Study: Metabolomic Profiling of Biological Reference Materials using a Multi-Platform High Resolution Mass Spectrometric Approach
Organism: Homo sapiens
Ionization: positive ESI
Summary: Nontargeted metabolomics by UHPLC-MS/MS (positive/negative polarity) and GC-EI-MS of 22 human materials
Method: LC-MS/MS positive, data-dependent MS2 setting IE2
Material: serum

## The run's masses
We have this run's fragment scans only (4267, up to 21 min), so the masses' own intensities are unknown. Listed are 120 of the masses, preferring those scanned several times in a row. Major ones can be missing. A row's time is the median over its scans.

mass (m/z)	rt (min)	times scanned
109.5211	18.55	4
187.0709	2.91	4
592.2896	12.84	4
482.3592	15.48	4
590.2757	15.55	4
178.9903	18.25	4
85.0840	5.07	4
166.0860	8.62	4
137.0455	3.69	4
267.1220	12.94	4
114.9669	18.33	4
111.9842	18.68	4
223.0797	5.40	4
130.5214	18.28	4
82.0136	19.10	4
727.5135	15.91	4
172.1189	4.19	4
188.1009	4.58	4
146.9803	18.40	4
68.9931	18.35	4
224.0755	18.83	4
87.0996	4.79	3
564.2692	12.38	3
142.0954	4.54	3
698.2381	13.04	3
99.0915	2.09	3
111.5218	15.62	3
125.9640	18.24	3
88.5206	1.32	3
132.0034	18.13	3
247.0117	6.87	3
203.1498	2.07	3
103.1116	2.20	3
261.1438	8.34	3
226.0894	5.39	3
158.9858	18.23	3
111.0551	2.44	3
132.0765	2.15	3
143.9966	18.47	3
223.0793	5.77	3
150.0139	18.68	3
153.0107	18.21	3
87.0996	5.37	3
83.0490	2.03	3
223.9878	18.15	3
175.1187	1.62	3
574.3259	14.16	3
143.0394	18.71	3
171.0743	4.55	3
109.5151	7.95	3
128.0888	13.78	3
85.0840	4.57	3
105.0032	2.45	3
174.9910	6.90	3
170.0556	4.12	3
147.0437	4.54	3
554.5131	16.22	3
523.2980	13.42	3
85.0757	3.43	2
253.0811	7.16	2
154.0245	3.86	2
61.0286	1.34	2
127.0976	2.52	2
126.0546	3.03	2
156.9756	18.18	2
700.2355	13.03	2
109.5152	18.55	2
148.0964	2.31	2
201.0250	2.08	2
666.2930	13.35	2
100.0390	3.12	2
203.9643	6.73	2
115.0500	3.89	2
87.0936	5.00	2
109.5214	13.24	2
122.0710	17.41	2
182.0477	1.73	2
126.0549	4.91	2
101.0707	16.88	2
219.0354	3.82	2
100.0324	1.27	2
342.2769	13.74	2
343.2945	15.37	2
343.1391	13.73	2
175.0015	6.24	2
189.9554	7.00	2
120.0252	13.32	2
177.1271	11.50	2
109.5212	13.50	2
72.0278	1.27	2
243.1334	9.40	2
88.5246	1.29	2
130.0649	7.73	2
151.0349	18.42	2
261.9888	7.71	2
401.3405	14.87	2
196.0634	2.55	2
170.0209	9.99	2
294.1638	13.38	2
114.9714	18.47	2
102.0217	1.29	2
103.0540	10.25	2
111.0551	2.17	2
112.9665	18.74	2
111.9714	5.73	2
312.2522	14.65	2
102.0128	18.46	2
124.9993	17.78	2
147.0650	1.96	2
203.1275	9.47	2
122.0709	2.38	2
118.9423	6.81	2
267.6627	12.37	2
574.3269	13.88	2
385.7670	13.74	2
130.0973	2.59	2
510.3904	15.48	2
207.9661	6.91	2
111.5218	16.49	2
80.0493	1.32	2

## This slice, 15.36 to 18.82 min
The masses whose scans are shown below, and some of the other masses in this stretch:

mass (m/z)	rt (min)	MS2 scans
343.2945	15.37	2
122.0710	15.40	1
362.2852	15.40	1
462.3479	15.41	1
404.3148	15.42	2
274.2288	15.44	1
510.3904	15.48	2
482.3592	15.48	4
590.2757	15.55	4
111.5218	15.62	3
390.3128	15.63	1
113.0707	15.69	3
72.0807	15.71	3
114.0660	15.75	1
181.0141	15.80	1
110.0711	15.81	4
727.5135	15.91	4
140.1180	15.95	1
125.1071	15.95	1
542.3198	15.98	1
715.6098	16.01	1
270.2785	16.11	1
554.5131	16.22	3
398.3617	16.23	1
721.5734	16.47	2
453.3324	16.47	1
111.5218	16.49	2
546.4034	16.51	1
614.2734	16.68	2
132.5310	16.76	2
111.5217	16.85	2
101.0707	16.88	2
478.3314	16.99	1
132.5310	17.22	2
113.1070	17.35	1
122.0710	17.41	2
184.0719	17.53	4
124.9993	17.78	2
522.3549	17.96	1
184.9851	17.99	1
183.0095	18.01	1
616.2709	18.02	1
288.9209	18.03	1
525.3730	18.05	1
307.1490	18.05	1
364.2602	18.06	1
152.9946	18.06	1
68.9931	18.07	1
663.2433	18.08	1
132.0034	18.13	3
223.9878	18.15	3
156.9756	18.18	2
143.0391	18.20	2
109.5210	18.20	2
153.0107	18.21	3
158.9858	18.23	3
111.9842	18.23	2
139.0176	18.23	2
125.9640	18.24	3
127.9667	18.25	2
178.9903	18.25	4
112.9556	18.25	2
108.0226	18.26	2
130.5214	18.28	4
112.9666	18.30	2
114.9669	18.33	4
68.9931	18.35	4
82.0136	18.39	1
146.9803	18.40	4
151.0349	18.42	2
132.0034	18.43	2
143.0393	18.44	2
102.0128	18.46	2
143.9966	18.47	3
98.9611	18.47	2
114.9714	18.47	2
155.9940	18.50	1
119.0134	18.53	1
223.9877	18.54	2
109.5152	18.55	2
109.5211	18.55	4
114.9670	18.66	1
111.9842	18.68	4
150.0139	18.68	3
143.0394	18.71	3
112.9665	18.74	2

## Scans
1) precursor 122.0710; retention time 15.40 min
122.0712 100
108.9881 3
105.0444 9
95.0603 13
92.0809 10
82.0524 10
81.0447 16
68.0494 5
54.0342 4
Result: Ion formula C6H8N3+; adduct and structure open.
Assigned peaks:
- 54.0342: C3H4N+ (C3H4N2 lost)
- 68.0494: C4H6N+ (C2H2N2 lost)
- 81.0447: C4H5N2+ (C2H3N lost)
- 95.0603: C5H7N2+ (HCN lost)
- 105.0444: C6H5N2+ (NH3 lost)
- 122.0712: precursor

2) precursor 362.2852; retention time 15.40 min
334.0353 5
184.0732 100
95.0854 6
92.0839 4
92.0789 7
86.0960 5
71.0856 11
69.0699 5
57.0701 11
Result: Low-mass fragments fit 95.0854 C7H11+, 71.0856 C5H11+, 57.0701 C4H9+. Formula: undetermined. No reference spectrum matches.

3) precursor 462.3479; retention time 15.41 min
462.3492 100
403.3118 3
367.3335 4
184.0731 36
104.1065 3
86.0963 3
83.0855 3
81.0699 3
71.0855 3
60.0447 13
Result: Low-mass fragments fit 104.1065 C5H14NO+, 86.0963 C5H12N+, 83.0855 C6H11+, 81.0699 C6H9+, 71.0855 C5H11+, 60.0447 C2H6NO+. Formula: undetermined. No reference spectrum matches.

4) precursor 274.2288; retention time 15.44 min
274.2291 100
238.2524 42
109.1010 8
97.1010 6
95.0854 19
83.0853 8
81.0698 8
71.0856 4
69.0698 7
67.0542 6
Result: Tentative composition C16H33ClN+.
Assigned peaks:
- 67.0542: C5H7+
- 69.0698: C5H9+
- 71.0856: C5H11+
- 81.0698: C6H9+
- 83.0853: C6H11+
- 95.0854: C7H11+
- 97.1010: C7H13+
- 109.1010: C8H13+
- 238.2524: C16H32N+ (HCl lost)
- 274.2291: precursor

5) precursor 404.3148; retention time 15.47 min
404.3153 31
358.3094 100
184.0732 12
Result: Neutral losses: CH2O2 to 358.3094. Candidate ion formulas, none certain: C25H42NO3+, score 0.93. The first would be C25H41NO3 as [M+H]+. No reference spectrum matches.

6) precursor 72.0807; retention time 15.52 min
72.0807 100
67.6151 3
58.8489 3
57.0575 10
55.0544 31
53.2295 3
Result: Ion formula C4H10N+; adduct and structure open.
Assigned peaks:
- 55.0544: C4H7+ (NH3 lost)
- 72.0807: precursor

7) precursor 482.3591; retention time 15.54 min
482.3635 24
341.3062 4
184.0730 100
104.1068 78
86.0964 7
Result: Probably LPC O-16:0, C24H52NO6P, as [M+H]+.
Assigned peaks:
- 86.0964: C5H12N+
- 104.1068: C5H14NO+
- 184.0730: C5H15NO4P+
- 482.3635: precursor

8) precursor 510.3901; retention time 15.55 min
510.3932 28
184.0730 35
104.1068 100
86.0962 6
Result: C26H56NO6P, seen as [M+H]+: LPC O-18:0.
Assigned peaks:
- 86.0962: C5H12N+
- 104.1068: C5H14NO+
- 184.0730: C5H15NO4P+
- 510.3932: precursor

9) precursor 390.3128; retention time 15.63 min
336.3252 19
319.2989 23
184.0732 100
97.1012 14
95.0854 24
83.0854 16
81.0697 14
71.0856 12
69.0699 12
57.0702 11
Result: Low-mass fragments fit 97.1012 C7H13+, 95.0854 C7H11+, 83.0854 C6H11+, 81.0697 C6H9+, 71.0856 C5H11+, 69.0699 C5H9+, 57.0702 C4H9+. Formula: undetermined. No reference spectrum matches.

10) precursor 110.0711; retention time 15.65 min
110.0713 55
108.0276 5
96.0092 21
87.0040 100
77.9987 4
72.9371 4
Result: Tentative composition C5H8N3+. A better scan would help confirm this. Some main peaks are unassigned, so the spectrum may be mixed.

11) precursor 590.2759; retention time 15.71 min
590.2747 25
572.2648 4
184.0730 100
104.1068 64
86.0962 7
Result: Low-mass fragments fit 104.1068 C5H14NO+, 86.0962 C5H12N+. Possible markers: 104.1068 (choline). Candidate ion formulas, none certain: C34H40NO8+, score 0.42. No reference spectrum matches.

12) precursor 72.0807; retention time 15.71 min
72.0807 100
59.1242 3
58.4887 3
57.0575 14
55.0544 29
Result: C4H10N+; most likely C4H9N as [M+H]+. No structure assigned.
Assigned peaks:
- 55.0544: C4H7+ (NH3 lost)
- 72.0807: precursor
Possible structures (probability):
- 0.38 Pyrrolidine, C1CCNC1 as [M+H]+
- 0.05 1-amino-2-methylpropan-2-ol, CC(C)(O)CN as [M+H-H2O]+
- 0.57 not listed

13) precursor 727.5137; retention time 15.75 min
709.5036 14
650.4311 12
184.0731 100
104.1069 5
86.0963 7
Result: Neutral losses: H2O to 709.5036. Low-mass fragments fit 104.1069 C5H14NO+, 86.0963 C5H12N+. Formula: undetermined. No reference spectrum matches.

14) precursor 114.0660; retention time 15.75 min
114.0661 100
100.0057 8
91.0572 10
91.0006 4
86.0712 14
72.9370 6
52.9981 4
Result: C4H8N3O+; most likely C4H7N3O as [M+H]+. No structure assigned.

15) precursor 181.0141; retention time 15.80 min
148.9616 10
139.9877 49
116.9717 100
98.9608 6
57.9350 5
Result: Likely inorganic or metal-containing ion.

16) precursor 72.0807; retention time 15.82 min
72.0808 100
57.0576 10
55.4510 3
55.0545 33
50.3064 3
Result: Ion formula C4H10N+; adduct and structure open.
Assigned peaks:
- 55.0545: C4H7+ (NH3 lost)
- 72.0808: precursor

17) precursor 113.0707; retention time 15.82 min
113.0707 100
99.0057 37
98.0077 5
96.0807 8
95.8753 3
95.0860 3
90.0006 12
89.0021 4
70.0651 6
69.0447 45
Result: C5H9N2O+; most likely C5H8N2O as [M+H]+. No structure assigned.

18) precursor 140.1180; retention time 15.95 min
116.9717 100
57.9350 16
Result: Tentative composition C7H14N3+. Another ion of the same compound would help confirm this. Some main peaks are unassigned, so the spectrum may be mixed.

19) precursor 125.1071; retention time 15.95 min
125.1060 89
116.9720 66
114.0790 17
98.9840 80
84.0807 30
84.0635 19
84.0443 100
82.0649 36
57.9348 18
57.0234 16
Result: Tentative composition C7H13N2+. The call may need more than this one scan.

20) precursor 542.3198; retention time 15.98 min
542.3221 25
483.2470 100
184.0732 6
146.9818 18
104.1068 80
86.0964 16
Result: C26H50NNaO7P+; most likely C26H50NO7P as [M+Na]+. No structure assigned. Likely class: Glycerophospholipids.
Assigned peaks:
- 86.0964: C5H12N+
- 104.1068: C5H14NO+
- 146.9818: C2H5NaO4P+
- 483.2470: C23H41NaO7P+ (C3H9N lost)
- 542.3221: precursor

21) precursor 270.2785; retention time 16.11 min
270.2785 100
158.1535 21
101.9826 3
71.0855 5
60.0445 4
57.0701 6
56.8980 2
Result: C17H36NO+; most likely C17H35NO as [M+H]+. No structure assigned.
Assigned peaks:
- 57.0701: C4H9+
- 60.0445: C2H6NO+
- 71.0855: C5H11+
- 158.1535: C9H20NO+
- 270.2785: precursor
Possible structures for C17H35NO [M+H]+ (probability):
- 0.28 N,N-bis(2-ethylhexyl)formamide, CCCCC(CC)CN(C=O)CC(CC)CCCC
- 0.06 N,N-dioctylformamide, CCCCCCCCN(C=O)CCCCCCCC
- 0.04 N-octylnonanamide, CCCCCCCCNC(=O)CCCCCCCC
- 0.62 not listed

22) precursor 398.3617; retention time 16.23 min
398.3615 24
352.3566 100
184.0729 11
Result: C24H48NO3+; most likely C24H47NO3 as [M+H]+. No structure assigned.
Assigned peaks:
- 352.3566: C23H46NO+ (CH2O2 lost)
- 398.3615: precursor
Possible structures for C24H47NO3 [M+H]+ (probability):
- 0.17 3-methyl-2-(octadecanoylamino)pentanoic acid, CCCCCCCCCCCCCCCCCC(=O)NC(C(=O)O)C(C)CC
- 0.04 4-methyl-2-(octadecanoylamino)pentanoic acid, CCCCCCCCCCCCCCCCCC(=O)NC(CC(C)C)C(=O)O
- 0.79 not listed

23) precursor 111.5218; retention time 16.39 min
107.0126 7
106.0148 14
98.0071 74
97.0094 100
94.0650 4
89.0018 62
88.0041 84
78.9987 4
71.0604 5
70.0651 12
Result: Formula: undetermined. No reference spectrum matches.

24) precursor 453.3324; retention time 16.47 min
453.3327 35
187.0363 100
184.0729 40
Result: Candidate ion formulas, none certain: C23H50O6P+, score 0.17. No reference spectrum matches.

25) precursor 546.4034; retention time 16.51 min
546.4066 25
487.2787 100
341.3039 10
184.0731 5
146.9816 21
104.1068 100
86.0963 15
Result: Low-mass fragments fit 104.1068 C5H14NO+, 86.0963 C5H12N+. Possible markers: 104.1068 (choline). Formula: undetermined. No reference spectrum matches.

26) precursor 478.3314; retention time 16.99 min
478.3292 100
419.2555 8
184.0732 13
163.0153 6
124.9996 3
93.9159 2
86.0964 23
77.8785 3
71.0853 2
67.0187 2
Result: Low-mass fragments fit 86.0964 C5H12N+, 71.0853 C5H11+. Formula: undetermined. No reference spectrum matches.

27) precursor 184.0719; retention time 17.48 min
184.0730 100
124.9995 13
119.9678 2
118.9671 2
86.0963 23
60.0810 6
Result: Neutral losses: C3H9N to 124.9995, H3PO4 to 86.0963. Low-mass fragments fit 86.0963 C5H12N+, 60.0810 C3H10N+. Formula: undetermined. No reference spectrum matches.

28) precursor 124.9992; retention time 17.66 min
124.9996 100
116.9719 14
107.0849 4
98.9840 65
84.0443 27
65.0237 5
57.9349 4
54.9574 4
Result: Ion formula C2H6O4P+; adduct and structure open. May be an in-source fragment.
Assigned peaks:
- 98.9840: H4O4P+ (C2H2 lost)
- 124.9996: precursor

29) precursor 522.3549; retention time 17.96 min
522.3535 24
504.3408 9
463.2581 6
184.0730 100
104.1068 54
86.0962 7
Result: [M+H]+ of LPC 18:1, C26H52NO7P (rule-based lipid annotation).
Assigned peaks:
- 86.0962: C5H12N+
- 104.1068: C5H14NO+
- 184.0730: C5H15NO4P+
- 522.3535: precursor

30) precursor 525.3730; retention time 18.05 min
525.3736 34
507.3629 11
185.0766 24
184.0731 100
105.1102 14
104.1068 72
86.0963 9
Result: Ion formula C26H55NO7P+; adduct and structure open. The selected precursor is its M+1 isotope peak.

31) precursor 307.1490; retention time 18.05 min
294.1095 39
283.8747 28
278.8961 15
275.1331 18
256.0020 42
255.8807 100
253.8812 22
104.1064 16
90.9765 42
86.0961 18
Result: Low-mass fragments fit 104.1064 C5H14NO+, 86.0961 C5H12N+. Possible markers: 104.1064 (choline). Formula: undetermined. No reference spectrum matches.

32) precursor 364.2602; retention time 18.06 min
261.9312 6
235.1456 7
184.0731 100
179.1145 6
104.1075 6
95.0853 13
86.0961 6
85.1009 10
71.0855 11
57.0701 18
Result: Low-mass fragments fit 95.0853 C7H11+, 86.0961 C5H12N+, 85.1009 C6H13+, 71.0855 C5H11+, 57.0701 C4H9+. Candidate ion formulas, none certain: C18H39NO4P+, score 0.46. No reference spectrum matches.

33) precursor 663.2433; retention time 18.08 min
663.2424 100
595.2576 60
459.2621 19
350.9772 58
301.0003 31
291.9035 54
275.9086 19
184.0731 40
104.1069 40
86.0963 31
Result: Low-mass fragments fit 104.1069 C5H14NO+, 86.0963 C5H12N+. Possible markers: 104.1069 (choline). Formula: undetermined. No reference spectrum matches.

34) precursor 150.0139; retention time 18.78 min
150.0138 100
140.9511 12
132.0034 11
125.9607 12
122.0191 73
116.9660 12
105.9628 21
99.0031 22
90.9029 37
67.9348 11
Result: Likely inorganic or metal-containing ion. A better scan would help confirm this.

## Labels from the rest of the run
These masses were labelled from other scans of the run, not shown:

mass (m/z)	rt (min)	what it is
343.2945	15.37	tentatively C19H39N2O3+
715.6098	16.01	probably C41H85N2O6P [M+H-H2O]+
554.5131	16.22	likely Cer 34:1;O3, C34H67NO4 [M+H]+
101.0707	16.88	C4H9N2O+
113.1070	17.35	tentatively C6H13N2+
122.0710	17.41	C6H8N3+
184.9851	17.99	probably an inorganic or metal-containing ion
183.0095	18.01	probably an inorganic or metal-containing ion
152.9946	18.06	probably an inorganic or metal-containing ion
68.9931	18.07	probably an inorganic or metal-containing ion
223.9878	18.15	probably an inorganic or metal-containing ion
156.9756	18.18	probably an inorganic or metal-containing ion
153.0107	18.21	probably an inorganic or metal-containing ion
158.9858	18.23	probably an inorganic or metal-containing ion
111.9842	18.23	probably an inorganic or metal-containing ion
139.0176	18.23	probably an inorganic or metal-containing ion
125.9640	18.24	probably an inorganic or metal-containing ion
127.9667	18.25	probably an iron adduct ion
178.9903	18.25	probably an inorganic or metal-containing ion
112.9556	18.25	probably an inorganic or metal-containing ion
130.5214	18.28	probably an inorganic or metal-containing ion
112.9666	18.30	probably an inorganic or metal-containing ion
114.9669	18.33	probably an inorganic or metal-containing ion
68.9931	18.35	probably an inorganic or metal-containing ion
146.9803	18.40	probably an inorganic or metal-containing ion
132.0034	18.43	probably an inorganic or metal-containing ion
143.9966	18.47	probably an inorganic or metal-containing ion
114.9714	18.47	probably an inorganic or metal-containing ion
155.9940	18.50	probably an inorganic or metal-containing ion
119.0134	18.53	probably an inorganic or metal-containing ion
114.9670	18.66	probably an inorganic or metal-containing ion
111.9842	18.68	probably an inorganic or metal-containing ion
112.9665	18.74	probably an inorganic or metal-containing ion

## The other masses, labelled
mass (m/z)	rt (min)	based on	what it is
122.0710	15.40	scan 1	C6H8N3+
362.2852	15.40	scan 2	unassigned
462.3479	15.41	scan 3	unassigned
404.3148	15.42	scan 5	unassigned
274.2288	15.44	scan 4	tentatively C16H33ClN+
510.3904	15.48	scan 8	putatively LPC O-18:0, C26H56NO6P [M+H]+
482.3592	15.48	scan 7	likely LPC O-16:0, C24H52NO6P [M+H]+
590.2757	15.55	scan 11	unassigned
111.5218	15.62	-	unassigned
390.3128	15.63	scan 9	unassigned
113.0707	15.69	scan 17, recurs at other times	probably C5H8N2O [M+H]+ (perhaps background, or a peak's tail)
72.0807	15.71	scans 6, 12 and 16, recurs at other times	probably C4H9N [M+H]+ (perhaps background, or a peak's tail)
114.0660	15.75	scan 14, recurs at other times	probably C4H7N3O [M+H]+ (perhaps background, or a peak's tail)
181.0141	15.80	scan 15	probably an inorganic or metal-containing ion
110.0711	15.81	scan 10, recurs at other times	tentatively C5H8N3+ (the spectrum may be mixed) (perhaps background, or a peak's tail)
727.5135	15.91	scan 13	unassigned
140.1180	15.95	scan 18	tentatively C7H14N3+ (the spectrum may be mixed)
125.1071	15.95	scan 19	tentatively C7H13N2+
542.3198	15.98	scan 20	probably C26H50NO7P [M+Na]+
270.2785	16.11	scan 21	probably C17H35NO [M+H]+
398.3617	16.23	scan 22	probably C24H47NO3 [M+H]+
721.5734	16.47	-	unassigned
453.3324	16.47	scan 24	unassigned
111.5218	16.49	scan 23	unassigned
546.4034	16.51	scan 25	unassigned
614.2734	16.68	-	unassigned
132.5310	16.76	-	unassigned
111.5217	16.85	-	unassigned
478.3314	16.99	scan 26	unassigned
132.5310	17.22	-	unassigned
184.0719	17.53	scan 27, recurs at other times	unassigned (perhaps background, or a peak's tail)
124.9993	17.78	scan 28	probably C2H6O4P+
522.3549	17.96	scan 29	LPC 18:1, C26H52NO7P [M+H]+
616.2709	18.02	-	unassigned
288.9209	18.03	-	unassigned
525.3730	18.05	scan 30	perhaps an isotope peak of C26H55NO7P+
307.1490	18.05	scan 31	unassigned
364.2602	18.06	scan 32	unassigned
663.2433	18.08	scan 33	unassigned
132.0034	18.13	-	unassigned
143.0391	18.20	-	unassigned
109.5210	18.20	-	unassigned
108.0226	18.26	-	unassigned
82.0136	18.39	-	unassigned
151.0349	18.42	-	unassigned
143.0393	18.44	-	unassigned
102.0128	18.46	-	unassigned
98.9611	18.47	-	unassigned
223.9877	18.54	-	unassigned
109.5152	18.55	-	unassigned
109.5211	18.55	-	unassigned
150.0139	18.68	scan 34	probably an inorganic or metal-containing ion
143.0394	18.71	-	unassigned